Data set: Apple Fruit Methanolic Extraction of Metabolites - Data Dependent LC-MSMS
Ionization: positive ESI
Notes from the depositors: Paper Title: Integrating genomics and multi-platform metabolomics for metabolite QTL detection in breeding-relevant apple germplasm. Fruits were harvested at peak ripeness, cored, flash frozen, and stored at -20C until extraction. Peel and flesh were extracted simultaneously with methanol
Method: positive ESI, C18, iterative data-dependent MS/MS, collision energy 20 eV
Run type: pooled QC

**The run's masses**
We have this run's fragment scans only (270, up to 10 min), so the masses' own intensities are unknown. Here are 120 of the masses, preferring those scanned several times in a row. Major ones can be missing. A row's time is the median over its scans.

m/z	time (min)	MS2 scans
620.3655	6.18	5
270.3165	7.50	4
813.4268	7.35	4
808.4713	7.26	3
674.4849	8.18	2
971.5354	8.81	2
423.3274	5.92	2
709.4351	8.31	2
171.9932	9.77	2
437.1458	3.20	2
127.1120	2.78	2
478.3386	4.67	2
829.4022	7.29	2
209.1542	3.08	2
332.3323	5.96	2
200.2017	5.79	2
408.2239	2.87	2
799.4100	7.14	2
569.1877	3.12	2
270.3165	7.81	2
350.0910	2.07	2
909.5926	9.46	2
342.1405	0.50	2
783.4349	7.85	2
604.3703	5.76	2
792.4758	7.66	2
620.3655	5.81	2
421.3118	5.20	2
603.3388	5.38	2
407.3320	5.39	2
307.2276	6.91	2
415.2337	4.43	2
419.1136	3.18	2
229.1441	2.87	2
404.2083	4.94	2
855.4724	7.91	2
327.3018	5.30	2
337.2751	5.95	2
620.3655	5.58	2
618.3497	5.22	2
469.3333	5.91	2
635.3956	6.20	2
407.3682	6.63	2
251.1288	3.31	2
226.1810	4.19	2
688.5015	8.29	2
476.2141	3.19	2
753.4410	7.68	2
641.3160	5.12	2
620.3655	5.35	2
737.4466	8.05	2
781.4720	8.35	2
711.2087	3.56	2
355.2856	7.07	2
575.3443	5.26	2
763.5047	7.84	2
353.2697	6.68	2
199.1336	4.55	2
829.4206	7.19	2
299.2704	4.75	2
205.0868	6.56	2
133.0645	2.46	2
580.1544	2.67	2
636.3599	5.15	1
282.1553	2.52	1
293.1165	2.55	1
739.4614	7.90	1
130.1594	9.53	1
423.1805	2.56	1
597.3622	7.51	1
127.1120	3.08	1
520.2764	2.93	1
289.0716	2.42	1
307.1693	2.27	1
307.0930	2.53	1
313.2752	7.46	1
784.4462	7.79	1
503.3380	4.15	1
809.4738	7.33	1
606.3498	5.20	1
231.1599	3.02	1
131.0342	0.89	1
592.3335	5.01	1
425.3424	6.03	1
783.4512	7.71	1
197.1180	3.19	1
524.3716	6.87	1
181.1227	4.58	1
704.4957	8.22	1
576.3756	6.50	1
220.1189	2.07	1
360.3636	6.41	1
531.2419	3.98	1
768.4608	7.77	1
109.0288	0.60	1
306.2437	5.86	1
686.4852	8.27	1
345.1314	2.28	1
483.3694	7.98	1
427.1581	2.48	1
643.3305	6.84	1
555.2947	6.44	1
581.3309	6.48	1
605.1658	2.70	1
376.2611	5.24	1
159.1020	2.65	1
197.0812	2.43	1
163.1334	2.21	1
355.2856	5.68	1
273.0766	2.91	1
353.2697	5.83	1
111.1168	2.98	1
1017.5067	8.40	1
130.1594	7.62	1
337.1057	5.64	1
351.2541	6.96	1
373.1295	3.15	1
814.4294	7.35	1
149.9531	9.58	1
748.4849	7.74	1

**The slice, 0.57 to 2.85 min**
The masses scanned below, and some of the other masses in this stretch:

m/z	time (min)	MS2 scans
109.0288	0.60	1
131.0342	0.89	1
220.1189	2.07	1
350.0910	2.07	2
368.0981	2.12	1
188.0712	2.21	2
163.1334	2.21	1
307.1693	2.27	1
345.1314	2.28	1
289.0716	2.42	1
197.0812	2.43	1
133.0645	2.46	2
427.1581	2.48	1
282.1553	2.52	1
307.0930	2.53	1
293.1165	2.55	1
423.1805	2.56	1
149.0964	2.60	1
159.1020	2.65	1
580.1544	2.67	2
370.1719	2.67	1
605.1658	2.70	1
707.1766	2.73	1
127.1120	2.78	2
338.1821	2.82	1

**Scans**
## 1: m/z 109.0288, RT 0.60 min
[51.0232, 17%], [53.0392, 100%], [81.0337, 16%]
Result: Composition C6H5O2+; not identified further. Another ion of the same compound would help confirm this.
Peak formulas, by exact mass: m/z 81.0337 C5H5O+; m/z 53.0392 C4H5+; m/z 51.0232 C4H3+

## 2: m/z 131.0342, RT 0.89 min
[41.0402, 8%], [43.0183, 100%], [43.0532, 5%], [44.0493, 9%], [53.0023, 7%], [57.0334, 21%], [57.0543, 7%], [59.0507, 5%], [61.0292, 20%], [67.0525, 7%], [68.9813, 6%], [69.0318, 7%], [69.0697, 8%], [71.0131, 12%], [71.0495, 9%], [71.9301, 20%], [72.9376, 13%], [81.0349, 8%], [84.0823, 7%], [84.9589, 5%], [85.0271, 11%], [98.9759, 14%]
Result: C5H7O4+; most likely C5H6O4 as [M+H]+. No structure assigned.
Peak formulas, by exact mass: m/z 71.0131 C3H3O2+; m/z 61.0292 C2H5O2+; m/z 57.0334 C3H5O+; m/z 53.0023 C3HO+; m/z 43.0183 C2H3O+

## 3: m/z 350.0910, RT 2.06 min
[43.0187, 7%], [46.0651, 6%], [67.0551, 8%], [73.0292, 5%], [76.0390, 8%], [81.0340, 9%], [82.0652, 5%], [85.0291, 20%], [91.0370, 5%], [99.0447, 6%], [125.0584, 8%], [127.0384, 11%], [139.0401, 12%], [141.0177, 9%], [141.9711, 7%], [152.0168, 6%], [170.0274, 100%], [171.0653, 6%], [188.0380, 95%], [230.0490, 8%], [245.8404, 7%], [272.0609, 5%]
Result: Best ion formula, uncertain: C16H16NO8+. Another ion of the same compound would help confirm this. Some main peaks are unassigned, so the spectrum may be mixed.

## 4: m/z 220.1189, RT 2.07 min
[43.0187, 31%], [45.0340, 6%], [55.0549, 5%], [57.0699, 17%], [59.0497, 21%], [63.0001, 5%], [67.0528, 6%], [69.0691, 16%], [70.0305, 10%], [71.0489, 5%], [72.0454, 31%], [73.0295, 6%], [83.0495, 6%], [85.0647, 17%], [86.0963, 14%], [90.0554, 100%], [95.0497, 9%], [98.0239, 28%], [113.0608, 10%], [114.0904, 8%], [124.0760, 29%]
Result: [M+H]+, C9H17NO5, CC(C)(CO)C(O)C(=O)NCCC(=O)O, pantothenic acid [level 2]. Compound class: Organic oxygen compounds / Organooxygen compounds.
Peak formulas, by exact mass: m/z 124.0760 C7H10NO+; m/z 113.0608 C6H9O2+; m/z 98.0239 C4H4NO2+; m/z 95.0497 C6H7O+; m/z 90.0554 C3H8NO2+; m/z 86.0963 C5H12N+; m/z 85.0647 C5H9O+; m/z 83.0495 C5H7O+; m/z 73.0295 C3H5O2+; m/z 72.0454 C3H6NO+; m/z 69.0691 C5H9+; m/z 59.0497 C3H7O+; m/z 57.0699 C4H9+; m/z 55.0549 C4H7+; m/z 45.0340 C2H5O+; m/z 43.0187 C2H3O+

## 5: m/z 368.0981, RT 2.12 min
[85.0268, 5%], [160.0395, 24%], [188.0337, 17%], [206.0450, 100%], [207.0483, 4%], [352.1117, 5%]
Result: C16H18NO9+; most likely C16H17NO9 as [M+H]+. No structure assigned.
Peak formulas, by exact mass: m/z 206.0450 C10H8NO4+; m/z 188.0337 C10H6NO3+; m/z 160.0395 C9H6NO2+
Ranked candidates for C16H17NO9 [M+H]+: Xanthurenate-8-O-glucoside, O=C(O)c1cc(O)c2cccc(OC3OC(CO)C(O)C(O)C3O)c2n1: 0.15; not listed: 0.85

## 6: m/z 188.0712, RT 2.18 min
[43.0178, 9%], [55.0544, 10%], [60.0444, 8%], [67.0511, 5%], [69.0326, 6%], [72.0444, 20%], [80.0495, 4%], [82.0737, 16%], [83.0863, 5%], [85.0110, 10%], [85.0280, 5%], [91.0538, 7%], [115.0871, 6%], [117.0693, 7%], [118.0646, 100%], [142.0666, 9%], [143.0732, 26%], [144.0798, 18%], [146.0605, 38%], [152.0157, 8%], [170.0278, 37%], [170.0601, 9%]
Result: Composition C11H10NO2+; not identified further.
Peak formulas, by exact mass: m/z 170.0601 C11H8NO+; m/z 146.0605 C9H8NO+; m/z 143.0732 C10H9N+•; m/z 118.0646 C8H8N+; m/z 117.0693 C9H9+; m/z 91.0538 C7H7+; m/z 85.0280 C4H5O2+; m/z 80.0495 C5H6N+; m/z 72.0444 C3H6NO+; m/z 43.0178 C2H3O+

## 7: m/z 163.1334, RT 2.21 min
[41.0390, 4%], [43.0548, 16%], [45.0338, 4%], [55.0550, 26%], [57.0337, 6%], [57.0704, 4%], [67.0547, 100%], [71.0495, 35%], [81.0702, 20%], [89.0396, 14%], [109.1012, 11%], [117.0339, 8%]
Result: C8H19O3+; most likely C8H18O3 as [M+H]+. No structure assigned. This scan alone may not settle the call.
Peak formulas, by exact mass: m/z 109.1012 C8H13+; m/z 81.0702 C6H9+; m/z 71.0495 C4H7O+; m/z 67.0547 C5H7+; m/z 57.0704 C4H9+; m/z 57.0337 C3H5O+; m/z 55.0550 C4H7+; m/z 45.0338 C2H5O+; m/z 43.0548 C3H7+; m/z 41.0390 C3H5+

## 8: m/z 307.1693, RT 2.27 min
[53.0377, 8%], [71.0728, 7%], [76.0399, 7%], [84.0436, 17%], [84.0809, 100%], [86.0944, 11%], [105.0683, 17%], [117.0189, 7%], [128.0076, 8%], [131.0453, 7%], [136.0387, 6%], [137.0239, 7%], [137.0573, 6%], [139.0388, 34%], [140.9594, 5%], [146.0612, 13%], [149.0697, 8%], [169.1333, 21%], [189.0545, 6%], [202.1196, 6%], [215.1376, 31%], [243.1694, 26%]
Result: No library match. Formula: undetermined. Low-mass fragments fit 84.0809 C5H10N+, 76.0399 C2H6NO2+. Commonly read as 84.0809 (lysine or pipecolate immonium), though other structures fit.

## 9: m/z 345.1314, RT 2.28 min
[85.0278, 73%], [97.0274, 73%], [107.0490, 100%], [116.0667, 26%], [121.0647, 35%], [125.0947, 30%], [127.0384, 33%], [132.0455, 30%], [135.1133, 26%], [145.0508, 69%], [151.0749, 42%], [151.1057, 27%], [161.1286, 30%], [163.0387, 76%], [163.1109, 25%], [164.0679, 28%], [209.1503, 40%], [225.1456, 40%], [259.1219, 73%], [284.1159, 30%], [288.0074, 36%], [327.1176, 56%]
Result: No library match. Formula: undetermined. Low-mass fragments fit 85.0278 C4H5O2+.

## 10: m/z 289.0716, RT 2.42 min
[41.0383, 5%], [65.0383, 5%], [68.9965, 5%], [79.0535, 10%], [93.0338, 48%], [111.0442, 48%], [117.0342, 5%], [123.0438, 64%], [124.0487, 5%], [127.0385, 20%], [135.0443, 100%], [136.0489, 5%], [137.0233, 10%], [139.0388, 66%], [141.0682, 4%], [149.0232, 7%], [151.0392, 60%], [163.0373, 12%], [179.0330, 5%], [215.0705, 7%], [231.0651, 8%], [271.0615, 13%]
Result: C15H13O6+; most likely C15H12O6 as [M+H]+. No structure assigned.
Peak formulas, by exact mass: m/z 271.0615 C15H11O5+; m/z 231.0651 C13H11O4+; m/z 215.0705 C13H11O3+; m/z 151.0392 C8H7O3+; m/z 149.0232 C8H5O3+; m/z 139.0388 C7H7O3+; m/z 137.0233 C7H5O3+; m/z 135.0443 C8H7O2+; m/z 127.0385 C6H7O3+; m/z 123.0438 C7H7O2+; m/z 117.0342 C8H5O+; m/z 111.0442 C6H7O2+; m/z 93.0338 C6H5O+; m/z 79.0535 C6H7+; m/z 68.9965 C3HO2+; m/z 65.0383 C5H5+; m/z 41.0383 C3H5+
Ranked candidates for C15H12O6 [M+H]+: 2-(3,4-dihydroxyphenyl)-2H-chromene-3,5,7-triol, OC1=Cc2c(O)cc(O)cc2OC1c1ccc(O)c(O)c1: 0.12; Oc1ccc2c(c1)OC1c3c(O)cc(O)cc3OC2C1O: 0.06; 2-(2,6-dihydroxyphenyl)-5,7-dihydroxy-4H-chromen-3-one, O=C1Cc2c(O)cc(O)cc2OC1c1c(O)cccc1O: 0.05; not listed: 0.77

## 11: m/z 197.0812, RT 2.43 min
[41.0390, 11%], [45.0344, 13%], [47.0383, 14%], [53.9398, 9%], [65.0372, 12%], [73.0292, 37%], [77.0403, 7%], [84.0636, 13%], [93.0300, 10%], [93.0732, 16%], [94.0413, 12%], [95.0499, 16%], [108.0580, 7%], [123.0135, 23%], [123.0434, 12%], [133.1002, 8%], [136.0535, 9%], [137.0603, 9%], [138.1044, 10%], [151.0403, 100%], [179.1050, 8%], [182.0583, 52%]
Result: C10H13O4+; most likely C10H12O4 as [M+H]+. No structure assigned.
Peak formulas, by exact mass: m/z 182.0583 C9H10O4+•; m/z 151.0403 C8H7O3+; m/z 137.0603 C8H9O2+; m/z 123.0434 C7H7O2+; m/z 95.0499 C6H7O+; m/z 94.0413 C6H6O+•; m/z 73.0292 C3H5O2+; m/z 45.0344 C2H5O+; m/z 41.0390 C3H5+

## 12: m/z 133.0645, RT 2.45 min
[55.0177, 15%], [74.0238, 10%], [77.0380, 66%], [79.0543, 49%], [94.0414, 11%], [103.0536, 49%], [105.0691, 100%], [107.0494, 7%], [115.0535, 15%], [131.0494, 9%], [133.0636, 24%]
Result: Composition C9H9O+; not identified further.
Peak formulas, by exact mass: m/z 133.0636 C9H9O+ (precursor); m/z 107.0494 C7H7O+; m/z 103.0536 C8H7+; m/z 94.0414 C6H6O+•; m/z 79.0543 C6H7+; m/z 77.0380 C6H5+; m/z 55.0177 C3H3O+

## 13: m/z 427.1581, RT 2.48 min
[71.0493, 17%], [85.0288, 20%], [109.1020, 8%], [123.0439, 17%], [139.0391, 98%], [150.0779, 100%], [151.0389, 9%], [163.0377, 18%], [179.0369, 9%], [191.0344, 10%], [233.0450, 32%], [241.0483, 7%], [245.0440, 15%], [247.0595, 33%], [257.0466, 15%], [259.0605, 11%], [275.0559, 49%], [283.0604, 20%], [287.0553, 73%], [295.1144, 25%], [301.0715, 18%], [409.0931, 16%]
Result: [M+H]+ of C16H22N6O8; best candidate, uncertain: CC(O)C(NC(=O)N(C)c1ncnc2c1ncn2C1OC(CO)C(O)C1O)C(=O)O. Likely class: Purine nucleosides.
Peak formulas, by exact mass: m/z 301.0715 C14H11N3O5+•; m/z 283.0604 C14H9N3O4+•; m/z 151.0389 C8H7O3+; m/z 150.0779 C6H8N5+; m/z 139.0391 C7H7O3+; m/z 123.0439 C7H7O2+; m/z 109.1020 C8H13+; m/z 85.0288 C4H5O2+; m/z 71.0493 C4H7O+
Ranked candidates for C16H22N6O8 [M+H]+: CC(O)C(NC(=O)N(C)c1ncnc2c1ncn2C1OC(CO)C(O)C1O)C(=O)O: 0.50; not listed: 0.50

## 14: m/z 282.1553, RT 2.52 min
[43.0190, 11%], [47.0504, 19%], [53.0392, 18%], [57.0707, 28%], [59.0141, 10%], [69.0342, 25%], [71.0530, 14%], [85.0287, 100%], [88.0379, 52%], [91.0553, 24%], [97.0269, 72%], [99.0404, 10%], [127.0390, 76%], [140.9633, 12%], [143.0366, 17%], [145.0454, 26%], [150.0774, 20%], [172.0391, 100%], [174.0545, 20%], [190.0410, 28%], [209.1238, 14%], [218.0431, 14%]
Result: Best ion formula, uncertain: C11H24NO7+. Another ion of the same compound would help confirm this.

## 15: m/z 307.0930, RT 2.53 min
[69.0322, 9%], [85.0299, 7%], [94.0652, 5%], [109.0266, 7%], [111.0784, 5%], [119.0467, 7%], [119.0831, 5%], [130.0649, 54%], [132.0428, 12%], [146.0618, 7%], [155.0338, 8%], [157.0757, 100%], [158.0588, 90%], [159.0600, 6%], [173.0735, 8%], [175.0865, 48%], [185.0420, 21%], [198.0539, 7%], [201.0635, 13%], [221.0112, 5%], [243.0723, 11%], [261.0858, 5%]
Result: C14H15N2O6+; most likely C14H14N2O6 as [M+H]+. No structure assigned.
Peak formulas, by exact mass: m/z 201.0635 C8H11NO5+•; m/z 175.0865 C10H11N2O+; m/z 157.0757 C10H9N2+; m/z 155.0338 C7H7O4+; m/z 130.0649 C9H8N+; m/z 94.0652 C6H8N+

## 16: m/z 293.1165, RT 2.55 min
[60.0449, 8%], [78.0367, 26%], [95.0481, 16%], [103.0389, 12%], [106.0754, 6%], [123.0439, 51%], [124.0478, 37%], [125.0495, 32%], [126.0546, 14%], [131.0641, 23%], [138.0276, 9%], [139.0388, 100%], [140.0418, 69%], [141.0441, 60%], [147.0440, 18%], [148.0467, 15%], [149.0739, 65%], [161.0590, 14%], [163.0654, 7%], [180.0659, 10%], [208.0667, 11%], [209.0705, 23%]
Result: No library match. Formula: undetermined. Low-mass fragments fit 103.0389 C4H7O3+, 60.0449 C2H6NO+.

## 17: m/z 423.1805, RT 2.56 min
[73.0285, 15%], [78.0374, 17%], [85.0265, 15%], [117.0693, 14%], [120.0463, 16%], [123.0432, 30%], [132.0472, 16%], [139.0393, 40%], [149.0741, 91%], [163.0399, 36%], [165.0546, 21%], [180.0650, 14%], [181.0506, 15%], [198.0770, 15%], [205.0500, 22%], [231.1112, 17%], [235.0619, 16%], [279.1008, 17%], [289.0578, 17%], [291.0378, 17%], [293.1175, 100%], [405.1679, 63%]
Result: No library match. Formula: undetermined. Precursor loses H2O to 405.1679. Low-mass fragments fit 117.0693 C9H9+, 73.0285 C3H5O2+.

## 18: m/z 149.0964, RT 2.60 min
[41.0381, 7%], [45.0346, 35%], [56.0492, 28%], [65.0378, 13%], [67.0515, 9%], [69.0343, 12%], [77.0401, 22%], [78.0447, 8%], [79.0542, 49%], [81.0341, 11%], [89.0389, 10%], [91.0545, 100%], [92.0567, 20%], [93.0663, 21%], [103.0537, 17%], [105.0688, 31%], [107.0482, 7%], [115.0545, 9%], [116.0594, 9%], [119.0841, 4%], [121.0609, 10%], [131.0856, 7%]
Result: Composition C10H13O+; not identified further.
Peak formulas, by exact mass: m/z 131.0856 C10H11+; m/z 115.0545 C9H7+; m/z 103.0537 C8H7+; m/z 91.0545 C7H7+; m/z 89.0389 C7H5+; m/z 81.0341 C5H5O+; m/z 79.0542 C6H7+; m/z 69.0343 C4H5O+; m/z 65.0378 C5H5+; m/z 45.0346 C2H5O+; m/z 41.0381 C3H5+

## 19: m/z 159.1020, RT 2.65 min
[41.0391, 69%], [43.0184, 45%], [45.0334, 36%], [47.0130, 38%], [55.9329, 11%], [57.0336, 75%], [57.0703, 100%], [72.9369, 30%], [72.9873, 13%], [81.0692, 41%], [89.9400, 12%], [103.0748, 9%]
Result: Best ion formula, uncertain: C8H15O3+. Another ion of the same compound would help confirm this.
Peak formulas, by exact mass: m/z 103.0748 C5H11O2+; m/z 81.0692 C6H9+; m/z 57.0703 C4H9+; m/z 57.0336 C3H5O+; m/z 47.0130 CH3O2+; m/z 45.0334 C2H5O+; m/z 43.0184 C2H3O+; m/z 41.0391 C3H5+

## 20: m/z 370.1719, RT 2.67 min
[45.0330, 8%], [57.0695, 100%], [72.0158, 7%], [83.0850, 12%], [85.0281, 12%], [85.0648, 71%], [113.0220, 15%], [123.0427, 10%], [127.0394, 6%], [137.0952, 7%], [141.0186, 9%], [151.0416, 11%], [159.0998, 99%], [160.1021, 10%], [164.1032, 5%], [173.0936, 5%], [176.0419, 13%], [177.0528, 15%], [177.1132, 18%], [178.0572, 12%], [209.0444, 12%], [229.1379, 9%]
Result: Best ion formula, uncertain: C14H28NO10+.
Peak formulas, by exact mass: m/z 177.1132 C8H17O4+; m/z 141.0186 C6H5O4+; m/z 127.0394 C6H7O3+; m/z 85.0648 C5H9O+; m/z 85.0281 C4H5O2+; m/z 83.0850 C6H11+; m/z 57.0695 C4H9+; m/z 45.0330 C2H5O+

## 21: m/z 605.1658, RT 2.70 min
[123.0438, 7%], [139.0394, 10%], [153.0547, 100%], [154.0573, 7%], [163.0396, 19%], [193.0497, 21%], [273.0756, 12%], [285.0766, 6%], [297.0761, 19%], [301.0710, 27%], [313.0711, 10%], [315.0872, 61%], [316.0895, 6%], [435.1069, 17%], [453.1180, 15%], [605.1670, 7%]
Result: C32H29O12+; most likely C32H28O12 as [M+H]+. No structure assigned. Likely class: Flavonoids.
Peak formulas, by exact mass: m/z 605.1670 C32H29O12+ (precursor); m/z 453.1180 C24H21O9+; m/z 435.1069 C24H19O8+; m/z 315.0872 C17H15O6+; m/z 313.0711 C17H13O6+; m/z 301.0710 C16H13O6+; m/z 297.0761 C17H13O5+; m/z 285.0766 C16H13O5+; m/z 273.0756 C15H13O5+; m/z 193.0497 C10H9O4+; m/z 163.0396 C9H7O3+; m/z 153.0547 C8H9O3+; m/z 139.0394 C7H7O3+; m/z 123.0438 C7H7O2+

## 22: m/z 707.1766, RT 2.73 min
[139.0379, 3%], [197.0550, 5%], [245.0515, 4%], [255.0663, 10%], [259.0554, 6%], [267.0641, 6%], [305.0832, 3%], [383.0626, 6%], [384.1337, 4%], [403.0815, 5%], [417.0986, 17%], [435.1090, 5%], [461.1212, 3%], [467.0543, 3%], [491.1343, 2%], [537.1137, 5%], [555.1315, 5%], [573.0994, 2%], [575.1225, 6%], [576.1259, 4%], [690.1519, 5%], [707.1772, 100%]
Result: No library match. Formula candidates: C22H35N4O22+, score 0.33.

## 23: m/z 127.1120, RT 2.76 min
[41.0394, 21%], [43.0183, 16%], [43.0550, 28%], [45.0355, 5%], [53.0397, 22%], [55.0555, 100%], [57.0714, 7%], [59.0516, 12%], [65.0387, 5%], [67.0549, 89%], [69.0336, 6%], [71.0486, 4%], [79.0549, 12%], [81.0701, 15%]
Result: C8H15O+; most likely C8H14O as [M+H]+. No structure assigned.
Peak formulas, by exact mass: m/z 81.0701 C6H9+; m/z 79.0549 C6H7+; m/z 71.0486 C4H7O+; m/z 69.0336 C4H5O+; m/z 67.0549 C5H7+; m/z 65.0387 C5H5+; m/z 53.0397 C4H5+; m/z 43.0550 C3H7+; m/z 43.0183 C2H3O+; m/z 41.0394 C3H5+

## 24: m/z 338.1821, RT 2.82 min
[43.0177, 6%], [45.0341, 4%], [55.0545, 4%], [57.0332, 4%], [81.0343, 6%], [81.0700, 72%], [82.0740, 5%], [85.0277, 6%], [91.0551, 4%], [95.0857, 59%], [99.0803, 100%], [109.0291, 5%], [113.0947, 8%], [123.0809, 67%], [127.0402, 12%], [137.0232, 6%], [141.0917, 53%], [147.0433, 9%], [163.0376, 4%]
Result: Best ion formula, uncertain: C14H28NO8+.
Peak formulas, by exact mass: m/z 141.0917 C8H13O2+; m/z 137.0232 C7H5O3+; m/z 127.0402 C6H7O3+; m/z 123.0809 C8H11O+; m/z 109.0291 C6H5O2+; m/z 99.0803 C6H11O+; m/z 95.0857 C7H11+; m/z 91.0551 C7H7+; m/z 85.0277 C4H5O2+; m/z 81.0700 C6H9+; m/z 81.0343 C5H5O+; m/z 57.0332 C3H5O+; m/z 55.0545 C4H7+; m/z 45.0341 C2H5O+; m/z 43.0177 C2H3O+
Ranked candidates for C14H24O8 [M+NH4]+: O=C(O)CCCC=CCCOC1OC(CO)C(O)C(O)C1O: 0.19; CCC=CCC(CC(=O)O)OC1OC(CO)C(O)C(O)C1O: 0.07; not listed: 0.74

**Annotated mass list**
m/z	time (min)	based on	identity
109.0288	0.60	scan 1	probably C6H5O2+
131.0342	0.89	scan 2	probably C5H6O4 [M+H]+
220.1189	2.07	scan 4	putatively pantothenic acid, C9H17NO5 [M+H]+
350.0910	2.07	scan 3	tentatively C16H16NO8+ (the spectrum may be mixed)
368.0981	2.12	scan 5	probably C16H17NO9 [M+H]+
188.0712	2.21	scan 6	C11H10NO2+
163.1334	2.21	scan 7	probably C8H18O3 [M+H]+
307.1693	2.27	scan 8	unknown
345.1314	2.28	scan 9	unknown
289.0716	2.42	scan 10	probably C15H12O6 [M+H]+
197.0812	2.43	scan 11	probably C10H12O4 [M+H]+
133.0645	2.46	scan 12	C9H9O+
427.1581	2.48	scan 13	tentatively CC(O)C(NC(=O)N(C)c1ncnc2c1ncn2C1OC(CO)C(O)C1O)C(=O)O, C16H22N6O8 [M+H]+
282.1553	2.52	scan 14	tentatively C11H24NO7+
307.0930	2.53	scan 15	probably C14H14N2O6 [M+H]+
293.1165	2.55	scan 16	unknown
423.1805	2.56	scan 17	unknown
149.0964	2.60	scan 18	C10H13O+
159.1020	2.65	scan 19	tentatively C8H15O3+
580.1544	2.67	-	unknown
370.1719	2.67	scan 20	tentatively C14H28NO10+
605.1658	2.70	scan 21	probably C32H28O12 [M+H]+
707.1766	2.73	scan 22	unknown
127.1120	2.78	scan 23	probably C8H14O [M+H]+
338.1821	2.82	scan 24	tentatively C14H28NO8+